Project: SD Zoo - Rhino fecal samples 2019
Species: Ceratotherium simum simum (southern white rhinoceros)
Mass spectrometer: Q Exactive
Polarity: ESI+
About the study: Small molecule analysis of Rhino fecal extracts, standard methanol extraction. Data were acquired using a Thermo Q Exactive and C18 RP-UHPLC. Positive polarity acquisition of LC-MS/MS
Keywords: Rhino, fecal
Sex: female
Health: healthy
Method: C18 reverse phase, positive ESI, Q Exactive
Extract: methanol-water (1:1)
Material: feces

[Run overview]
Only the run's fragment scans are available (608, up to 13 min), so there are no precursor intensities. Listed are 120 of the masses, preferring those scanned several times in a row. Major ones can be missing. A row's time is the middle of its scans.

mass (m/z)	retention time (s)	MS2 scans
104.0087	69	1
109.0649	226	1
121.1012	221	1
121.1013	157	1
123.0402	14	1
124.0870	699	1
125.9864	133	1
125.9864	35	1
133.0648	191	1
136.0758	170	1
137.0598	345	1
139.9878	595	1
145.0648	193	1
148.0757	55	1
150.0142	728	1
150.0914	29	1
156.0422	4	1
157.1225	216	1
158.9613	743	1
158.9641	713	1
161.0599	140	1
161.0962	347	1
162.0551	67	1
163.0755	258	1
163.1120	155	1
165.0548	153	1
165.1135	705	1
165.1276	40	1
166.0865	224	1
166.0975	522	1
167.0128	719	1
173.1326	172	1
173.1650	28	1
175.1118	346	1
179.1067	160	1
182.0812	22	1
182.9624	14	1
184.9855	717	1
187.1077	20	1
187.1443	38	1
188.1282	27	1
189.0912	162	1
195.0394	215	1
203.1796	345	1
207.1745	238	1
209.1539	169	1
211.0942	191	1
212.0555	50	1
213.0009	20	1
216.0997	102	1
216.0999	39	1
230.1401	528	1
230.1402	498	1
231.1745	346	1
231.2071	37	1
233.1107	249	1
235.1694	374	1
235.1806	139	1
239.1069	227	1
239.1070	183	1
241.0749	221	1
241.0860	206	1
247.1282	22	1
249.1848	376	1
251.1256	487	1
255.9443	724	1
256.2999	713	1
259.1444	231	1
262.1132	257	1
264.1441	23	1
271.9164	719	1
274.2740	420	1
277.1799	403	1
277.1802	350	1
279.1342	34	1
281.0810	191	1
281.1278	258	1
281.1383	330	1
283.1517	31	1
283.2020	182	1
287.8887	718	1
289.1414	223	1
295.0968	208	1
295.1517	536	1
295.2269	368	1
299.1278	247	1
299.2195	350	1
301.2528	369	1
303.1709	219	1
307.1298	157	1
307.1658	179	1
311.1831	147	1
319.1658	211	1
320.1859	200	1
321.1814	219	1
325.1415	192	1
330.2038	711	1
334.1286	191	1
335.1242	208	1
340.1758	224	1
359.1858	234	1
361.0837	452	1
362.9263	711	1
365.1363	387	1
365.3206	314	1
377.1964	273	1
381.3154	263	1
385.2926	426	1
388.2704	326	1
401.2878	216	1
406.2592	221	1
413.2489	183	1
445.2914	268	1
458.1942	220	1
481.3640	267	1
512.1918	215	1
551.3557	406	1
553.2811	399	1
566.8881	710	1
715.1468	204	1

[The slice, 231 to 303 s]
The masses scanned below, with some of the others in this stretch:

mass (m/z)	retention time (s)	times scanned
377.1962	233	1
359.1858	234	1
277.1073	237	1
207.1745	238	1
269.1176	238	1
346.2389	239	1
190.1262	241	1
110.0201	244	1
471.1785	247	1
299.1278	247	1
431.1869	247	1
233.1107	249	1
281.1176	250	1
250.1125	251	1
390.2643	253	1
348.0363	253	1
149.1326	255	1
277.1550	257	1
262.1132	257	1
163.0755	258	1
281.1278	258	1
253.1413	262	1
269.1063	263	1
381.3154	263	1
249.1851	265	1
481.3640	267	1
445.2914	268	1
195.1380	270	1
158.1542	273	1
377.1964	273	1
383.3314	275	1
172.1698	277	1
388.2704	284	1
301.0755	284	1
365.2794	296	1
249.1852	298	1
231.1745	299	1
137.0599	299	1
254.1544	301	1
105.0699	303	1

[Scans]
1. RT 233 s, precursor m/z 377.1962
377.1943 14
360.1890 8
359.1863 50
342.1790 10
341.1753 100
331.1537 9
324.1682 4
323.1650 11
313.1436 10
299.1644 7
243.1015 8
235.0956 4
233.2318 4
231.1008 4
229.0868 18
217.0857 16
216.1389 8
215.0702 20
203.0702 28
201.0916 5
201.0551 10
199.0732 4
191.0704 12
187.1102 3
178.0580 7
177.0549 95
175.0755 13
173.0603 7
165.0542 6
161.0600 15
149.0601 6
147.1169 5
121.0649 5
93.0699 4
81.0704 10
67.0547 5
C21H29O6+; most likely C21H28O6 as [M+H]+. No structure assigned. (p = 0.83).
Peak assignments: 377.1943 C21H29O6+ precursor; 359.1863 C21H27O5+ (H2O lost); 341.1753 C21H25O4+ (2 H2O lost); 331.1537 C19H23O5+ (C2H6O lost); 323.1650 C21H23O3+ (3 H2O lost); 313.1436 C19H21O4+; 299.1644 C19H23O3+ (C2H6O3 lost); 243.1015 C15H15O3+; 229.0868 C14H13O3+; 217.0857 C13H13O3+; 215.0702 C13H11O3+; 203.0702 C12H11O3+; 201.0916 C13H13O2+; 201.0551 C12H9O3+; 191.0704 C11H11O3+; 177.0549 C10H9O3+; 175.0755 C11H11O2+; 173.0603 C11H9O2+; 165.0542 C9H9O3+; 161.0600 C10H9O2+; 149.0601 C9H9O2+; 147.1169 C11H15+; 121.0649 C8H9O+; 93.0699 C7H9+; 81.0704 C6H9+; 67.0547 C5H7+

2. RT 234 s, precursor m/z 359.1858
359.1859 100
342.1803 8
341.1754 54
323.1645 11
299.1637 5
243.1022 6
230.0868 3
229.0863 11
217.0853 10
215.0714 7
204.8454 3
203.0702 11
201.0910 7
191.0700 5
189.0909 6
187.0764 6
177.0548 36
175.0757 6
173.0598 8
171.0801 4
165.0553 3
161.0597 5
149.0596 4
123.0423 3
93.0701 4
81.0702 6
Comes out with scan 1, and together they fit one molecule, C21H28O6, as [M+H]+ there and [M+H-H2O]+ here. So this ion is probably C21H27O5+.
Peak assignments: 359.1859 C21H27O5+ precursor; 341.1754 C21H25O4+ (H2O lost); 323.1645 C21H23O3+ (2 H2O lost); 299.1637 C19H23O3+ (C2H4O2 lost); 243.1022 C15H15O3+; 229.0863 C14H13O3+; 217.0853 C13H13O3+; 215.0714 C13H11O3+; 203.0702 C12H11O3+; 201.0910 C13H13O2+; 191.0700 C11H11O3+; 189.0909 C12H13O2+; 187.0764 C12H11O2+; 177.0548 C10H9O3+; 175.0757 C11H11O2+; 173.0598 C11H9O2+; 171.0801 C12H11O+; 165.0553 C9H9O3+; 161.0597 C10H9O2+; 149.0596 C9H9O2+; 93.0701 C7H9+; 81.0702 C6H9+

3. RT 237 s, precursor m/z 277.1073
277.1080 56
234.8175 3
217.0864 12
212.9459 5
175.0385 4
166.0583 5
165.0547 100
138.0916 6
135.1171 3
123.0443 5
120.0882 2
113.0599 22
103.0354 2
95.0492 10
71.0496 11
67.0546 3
C15H17O5+; most likely C15H16O5 as [M+H]+. No structure assigned. (p = 0.72).
Peak assignments: 277.1080 C15H17O5+ precursor; 217.0864 C13H13O3+ (C2H4O2 lost); 165.0547 C9H9O3+; 123.0443 C7H7O2+; 113.0599 C6H9O2+; 95.0492 C6H7O+; 71.0496 C4H7O+

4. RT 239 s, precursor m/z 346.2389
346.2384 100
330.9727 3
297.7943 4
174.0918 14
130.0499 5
Tentative composition C21H32NO3+. This scan alone may not settle the call. (p = 0.75).
Peak assignments: 346.2384 C21H32NO3+ precursor; 174.0918 C11H12NO+; 130.0499 C5H8NO3+

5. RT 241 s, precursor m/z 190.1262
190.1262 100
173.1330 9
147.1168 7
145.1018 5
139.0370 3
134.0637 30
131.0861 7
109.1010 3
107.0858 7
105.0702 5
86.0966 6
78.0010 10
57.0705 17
C9H20NOS+; most likely C9H19NOS as [M+H]+. No structure assigned. (p = 0.71).
Peak assignments: 190.1262 C9H20NOS+ precursor; 134.0637 C5H12NOS+ (C4H8 lost); 109.1010 C8H13+; 107.0858 C8H11+; 86.0966 C5H12N+; 78.0010 CH4NOS+; 57.0705 C4H9+

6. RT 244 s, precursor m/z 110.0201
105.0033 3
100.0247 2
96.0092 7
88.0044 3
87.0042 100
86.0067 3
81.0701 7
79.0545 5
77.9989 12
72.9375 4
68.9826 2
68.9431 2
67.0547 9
No confident match or formula.

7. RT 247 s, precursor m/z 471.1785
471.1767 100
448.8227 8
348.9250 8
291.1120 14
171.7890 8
Composition C27H28NaO6+; not identified further. This ion alone may not settle the call.

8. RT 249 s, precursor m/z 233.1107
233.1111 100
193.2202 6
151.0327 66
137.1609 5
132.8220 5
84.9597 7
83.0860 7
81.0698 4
[M+H]+ of C13H16N2S; a weak lead is N-Cyclohexyl-1,3-benzothiazol-2-amine, c1ccc2sc(NC3CCCCC3)nc2c1 or something close to it. (p = 0.55).
Peak assignments: 233.1111 C13H17N2S+ precursor; 151.0327 C7H7N2S+ (C6H10 lost); 83.0860 C6H11+; 81.0698 C6H9+
Ranked candidates for C13H16N2S [M+H]+: N-Cyclohexyl-1,3-benzothiazol-2-amine, c1ccc2sc(NC3CCCCC3)nc2c1, p=0.32; 3-cyclohexyl-1H-benzimidazole-2-thione, S=c1[nH]c2ccccc2n1C1CCCCC1, p=0.03; none of these, p=0.65

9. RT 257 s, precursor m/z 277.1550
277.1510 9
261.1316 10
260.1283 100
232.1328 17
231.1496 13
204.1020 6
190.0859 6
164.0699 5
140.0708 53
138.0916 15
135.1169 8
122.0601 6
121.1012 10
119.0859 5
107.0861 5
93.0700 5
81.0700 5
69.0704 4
Composition C15H21N2O3+; not identified further. (p = 0.99).
Peak assignments: 260.1283 C15H18NO3+ (NH3 lost); 232.1328 C14H18NO2+ (CH3NO lost); 231.1496 C14H19N2O+ (CH2O2 lost); 204.1020 C12H14NO2+ (C3H7NO lost); 190.0859 C11H12NO2+ (C4H9NO lost); 164.0699 C9H10NO2+; 140.0708 C7H10NO2+; 138.0916 C8H12NO+; 135.1169 C10H15+; 122.0601 C7H8NO+; 121.1012 C9H13+; 119.0859 C9H11+; 107.0861 C8H11+; 93.0700 C7H9+; 81.0700 C6H9+; 69.0704 C5H9+

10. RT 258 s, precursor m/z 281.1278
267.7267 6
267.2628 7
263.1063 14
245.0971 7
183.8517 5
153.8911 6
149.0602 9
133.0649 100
Tentative formulas, best first: C17H17N2O2+ 0.24.

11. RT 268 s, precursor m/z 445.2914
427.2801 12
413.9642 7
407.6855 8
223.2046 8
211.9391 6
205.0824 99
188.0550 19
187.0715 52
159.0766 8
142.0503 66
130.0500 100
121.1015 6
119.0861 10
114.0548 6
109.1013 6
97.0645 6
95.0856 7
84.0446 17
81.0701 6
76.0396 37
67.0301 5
C22H41N2O7+; most likely C22H40N2O7 as [M+H]+. No structure assigned. (p = 0.98).
Peak assignments: 427.2801 C22H39N2O6+ (H2O lost); 205.0824 C7H13N2O5+; 188.0550 C7H10NO5+; 187.0715 C7H11N2O4+; 159.0766 C6H11N2O3+; 142.0503 C6H8NO3+; 130.0500 C5H8NO3+; 121.1015 C9H13+; 119.0861 C9H11+; 114.0548 C5H8NO2+; 109.1013 C8H13+; 97.0645 C6H9O+; 95.0856 C7H11+; 84.0446 C4H6NO+; 81.0701 C6H9+; 76.0396 C2H6NO2+; 67.0301 C3H3N2+

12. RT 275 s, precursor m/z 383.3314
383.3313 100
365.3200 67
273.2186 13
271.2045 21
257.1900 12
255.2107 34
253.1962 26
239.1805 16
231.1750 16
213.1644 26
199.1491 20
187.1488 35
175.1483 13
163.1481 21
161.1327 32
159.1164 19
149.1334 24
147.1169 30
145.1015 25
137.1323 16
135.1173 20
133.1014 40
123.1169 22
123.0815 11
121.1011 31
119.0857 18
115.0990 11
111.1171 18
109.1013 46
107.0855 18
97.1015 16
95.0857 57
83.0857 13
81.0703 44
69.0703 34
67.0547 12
Composition C27H43O+; not identified further. (p = 0.99). Likely class: Steroids and steroid derivatives.
Peak assignments: 383.3313 C27H43O+ precursor; 365.3200 C27H41+ (H2O lost); 257.1900 C18H25O+; 255.2107 C19H27+; 253.1962 C19H25+; 239.1805 C18H23+; 231.1750 C16H23O+; 213.1644 C16H21+; 199.1491 C15H19+; 187.1488 C14H19+; 175.1483 C13H19+; 163.1481 C12H19+; 161.1327 C12H17+; 159.1164 C12H15+; 149.1334 C11H17+; 147.1169 C11H15+; 145.1015 C11H13+; 137.1323 C10H17+; 135.1173 C10H15+; 133.1014 C10H13+; 123.1169 C9H15+; 123.0815 C8H11O+; 121.1011 C9H13+; 119.0857 C9H11+; 111.1171 C8H15+; 109.1013 C8H13+; 107.0855 C8H11+; 97.1015 C7H13+; 95.0857 C7H11+; 83.0857 C6H11+; 81.0703 C6H9+; 69.0703 C5H9+; 67.0547 C5H7+

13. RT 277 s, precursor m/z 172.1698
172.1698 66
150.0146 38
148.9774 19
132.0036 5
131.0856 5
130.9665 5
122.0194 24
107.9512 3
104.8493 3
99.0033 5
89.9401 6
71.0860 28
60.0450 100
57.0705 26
C10H22NO+; most likely C10H21NO as [M+H]+. No structure assigned. (p = 0.99).
Peak assignments: 172.1698 C10H22NO+ precursor; 71.0860 C5H11+; 60.0450 C2H6NO+; 57.0705 C4H9+
Ranked candidates for C10H21NO [M+H]+: N-octan-3-ylacetamide, CCCCCC(CC)NC(C)=O, p=0.10; none of these, p=0.90

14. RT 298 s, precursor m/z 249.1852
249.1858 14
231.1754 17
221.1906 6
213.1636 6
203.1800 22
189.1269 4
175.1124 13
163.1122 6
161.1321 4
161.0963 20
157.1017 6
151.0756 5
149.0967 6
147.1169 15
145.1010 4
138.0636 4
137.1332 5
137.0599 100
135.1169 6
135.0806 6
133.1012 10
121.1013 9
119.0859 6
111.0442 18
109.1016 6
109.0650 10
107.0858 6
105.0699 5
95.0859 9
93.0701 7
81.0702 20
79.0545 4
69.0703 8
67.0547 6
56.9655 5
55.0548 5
Composition C16H25O2+; not identified further. (p = 0.99).
Peak assignments: 249.1858 C16H25O2+ precursor; 231.1754 C16H23O+ (H2O lost); 221.1906 C15H25O+ (CO lost); 213.1636 C16H21+ (2 H2O lost); 203.1800 C15H23+ (CH2O2 lost); 189.1269 C13H17O+ (C3H8O lost); 175.1124 C12H15O+ (C4H10O lost); 163.1122 C11H15O+ (C5H10O lost); 161.1321 C12H17+ (C4H8O2 lost); 161.0963 C11H13O+ (C5H12O lost); 151.0756 C9H11O2+ (C7H14 lost); 149.0967 C10H13O+; 147.1169 C11H15+; 145.1010 C11H13+; 137.1332 C10H17+; 137.0599 C8H9O2+; 135.1169 C10H15+; 135.0806 C9H11O+; 133.1012 C10H13+; 121.1013 C9H13+; 119.0859 C9H11+; 111.0442 C6H7O2+; 109.1016 C8H13+; 109.0650 C7H9O+; 107.0858 C8H11+; 105.0699 C8H9+; 95.0859 C7H11+; 93.0701 C7H9+; 81.0702 C6H9+; 79.0545 C6H7+; 69.0703 C5H9+; 67.0547 C5H7+; 55.0548 C4H7+

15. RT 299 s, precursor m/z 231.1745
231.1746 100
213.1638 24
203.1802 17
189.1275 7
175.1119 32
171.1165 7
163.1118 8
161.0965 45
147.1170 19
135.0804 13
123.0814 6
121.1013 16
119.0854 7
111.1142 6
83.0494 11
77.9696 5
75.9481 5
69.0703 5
Composition C16H23O+; not identified further. (p = 1.00).
Peak assignments: 231.1746 C16H23O+ precursor; 213.1638 C16H21+ (H2O lost); 203.1802 C15H23+ (CO lost); 189.1275 C13H17O+ (C3H6 lost); 175.1119 C12H15O+ (C4H8 lost); 171.1165 C13H15+ (C3H8O lost); 163.1118 C11H15O+ (C5H8 lost); 161.0965 C11H13O+ (C5H10 lost); 147.1170 C11H15+ (C5H8O lost); 135.0804 C9H11O+ (C7H12 lost); 123.0814 C8H11O+; 121.1013 C9H13+; 119.0854 C9H11+; 83.0494 C5H7O+; 69.0703 C5H9+

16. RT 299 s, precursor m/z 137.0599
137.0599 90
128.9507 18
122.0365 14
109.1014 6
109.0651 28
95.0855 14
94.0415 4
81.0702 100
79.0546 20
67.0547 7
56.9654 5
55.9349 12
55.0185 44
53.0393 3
Composition C8H9O2+; not identified further. (p = 1.00).
Peak assignments: 137.0599 C8H9O2+ precursor; 122.0365 C7H6O2+•; 109.0651 C7H9O+ (CO lost); 81.0702 C6H9+ (C2O2 lost); 79.0546 C6H7+ (C2H2O2 lost); 67.0547 C5H7+ (C3H2O2 lost); 55.0185 C3H3O+ (C5H6O lost)

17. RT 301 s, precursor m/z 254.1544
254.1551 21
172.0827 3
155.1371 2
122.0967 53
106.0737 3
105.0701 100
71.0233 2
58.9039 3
C17H20NO+; most likely C17H19NO as [M+H]+. No structure assigned. (p = 1.00). Likely class: Fatty Acyls.
Peak assignments: 254.1551 C17H20NO+ precursor; 122.0967 C8H12N+; 105.0701 C8H9+

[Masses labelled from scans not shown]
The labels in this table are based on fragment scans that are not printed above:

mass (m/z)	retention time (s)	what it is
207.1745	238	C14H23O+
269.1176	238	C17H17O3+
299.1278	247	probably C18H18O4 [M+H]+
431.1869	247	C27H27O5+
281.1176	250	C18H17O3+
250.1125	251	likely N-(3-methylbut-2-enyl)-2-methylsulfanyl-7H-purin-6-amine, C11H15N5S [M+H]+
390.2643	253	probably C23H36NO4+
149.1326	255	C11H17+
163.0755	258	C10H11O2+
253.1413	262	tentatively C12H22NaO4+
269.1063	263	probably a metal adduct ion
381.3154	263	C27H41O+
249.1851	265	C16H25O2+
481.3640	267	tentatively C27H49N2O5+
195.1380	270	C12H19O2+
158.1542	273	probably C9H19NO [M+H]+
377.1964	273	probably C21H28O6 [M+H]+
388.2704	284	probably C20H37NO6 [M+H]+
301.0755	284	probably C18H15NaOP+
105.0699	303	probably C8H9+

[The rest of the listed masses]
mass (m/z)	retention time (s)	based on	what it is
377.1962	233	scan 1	probably C21H28O6 [M+H]+
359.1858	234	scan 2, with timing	probably [M+H-H2O]+ of the molecule that gives 377.1962 (C21H28O6)
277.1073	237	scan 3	probably C15H16O5 [M+H]+
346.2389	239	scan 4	tentatively C21H32NO3+
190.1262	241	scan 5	probably C9H19NOS [M+H]+
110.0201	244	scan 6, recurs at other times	no label (perhaps background, or a peak's tail)
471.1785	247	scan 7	probably C27H28NaO6+
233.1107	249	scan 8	tentatively N-Cyclohexyl-1,3-benzothiazol-2-amine or an isomer, C13H16N2S [M+H]+, usually a lab contaminant
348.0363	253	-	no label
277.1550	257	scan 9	C15H21N2O3+
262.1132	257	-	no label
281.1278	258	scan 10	no label
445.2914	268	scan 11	probably C22H40N2O7 [M+H]+
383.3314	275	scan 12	C27H43O+
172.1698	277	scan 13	probably C10H21NO [M+H]+
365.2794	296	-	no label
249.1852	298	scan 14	C16H25O2+
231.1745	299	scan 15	C16H23O+
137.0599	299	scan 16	C8H9O2+
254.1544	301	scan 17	probably C17H19NO [M+H]+

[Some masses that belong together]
- At 233 s, 2 masses probably come from one molecule, C21H28O6: 377.1962 [M+H]+ and 359.1858 [M+H-H2O]+.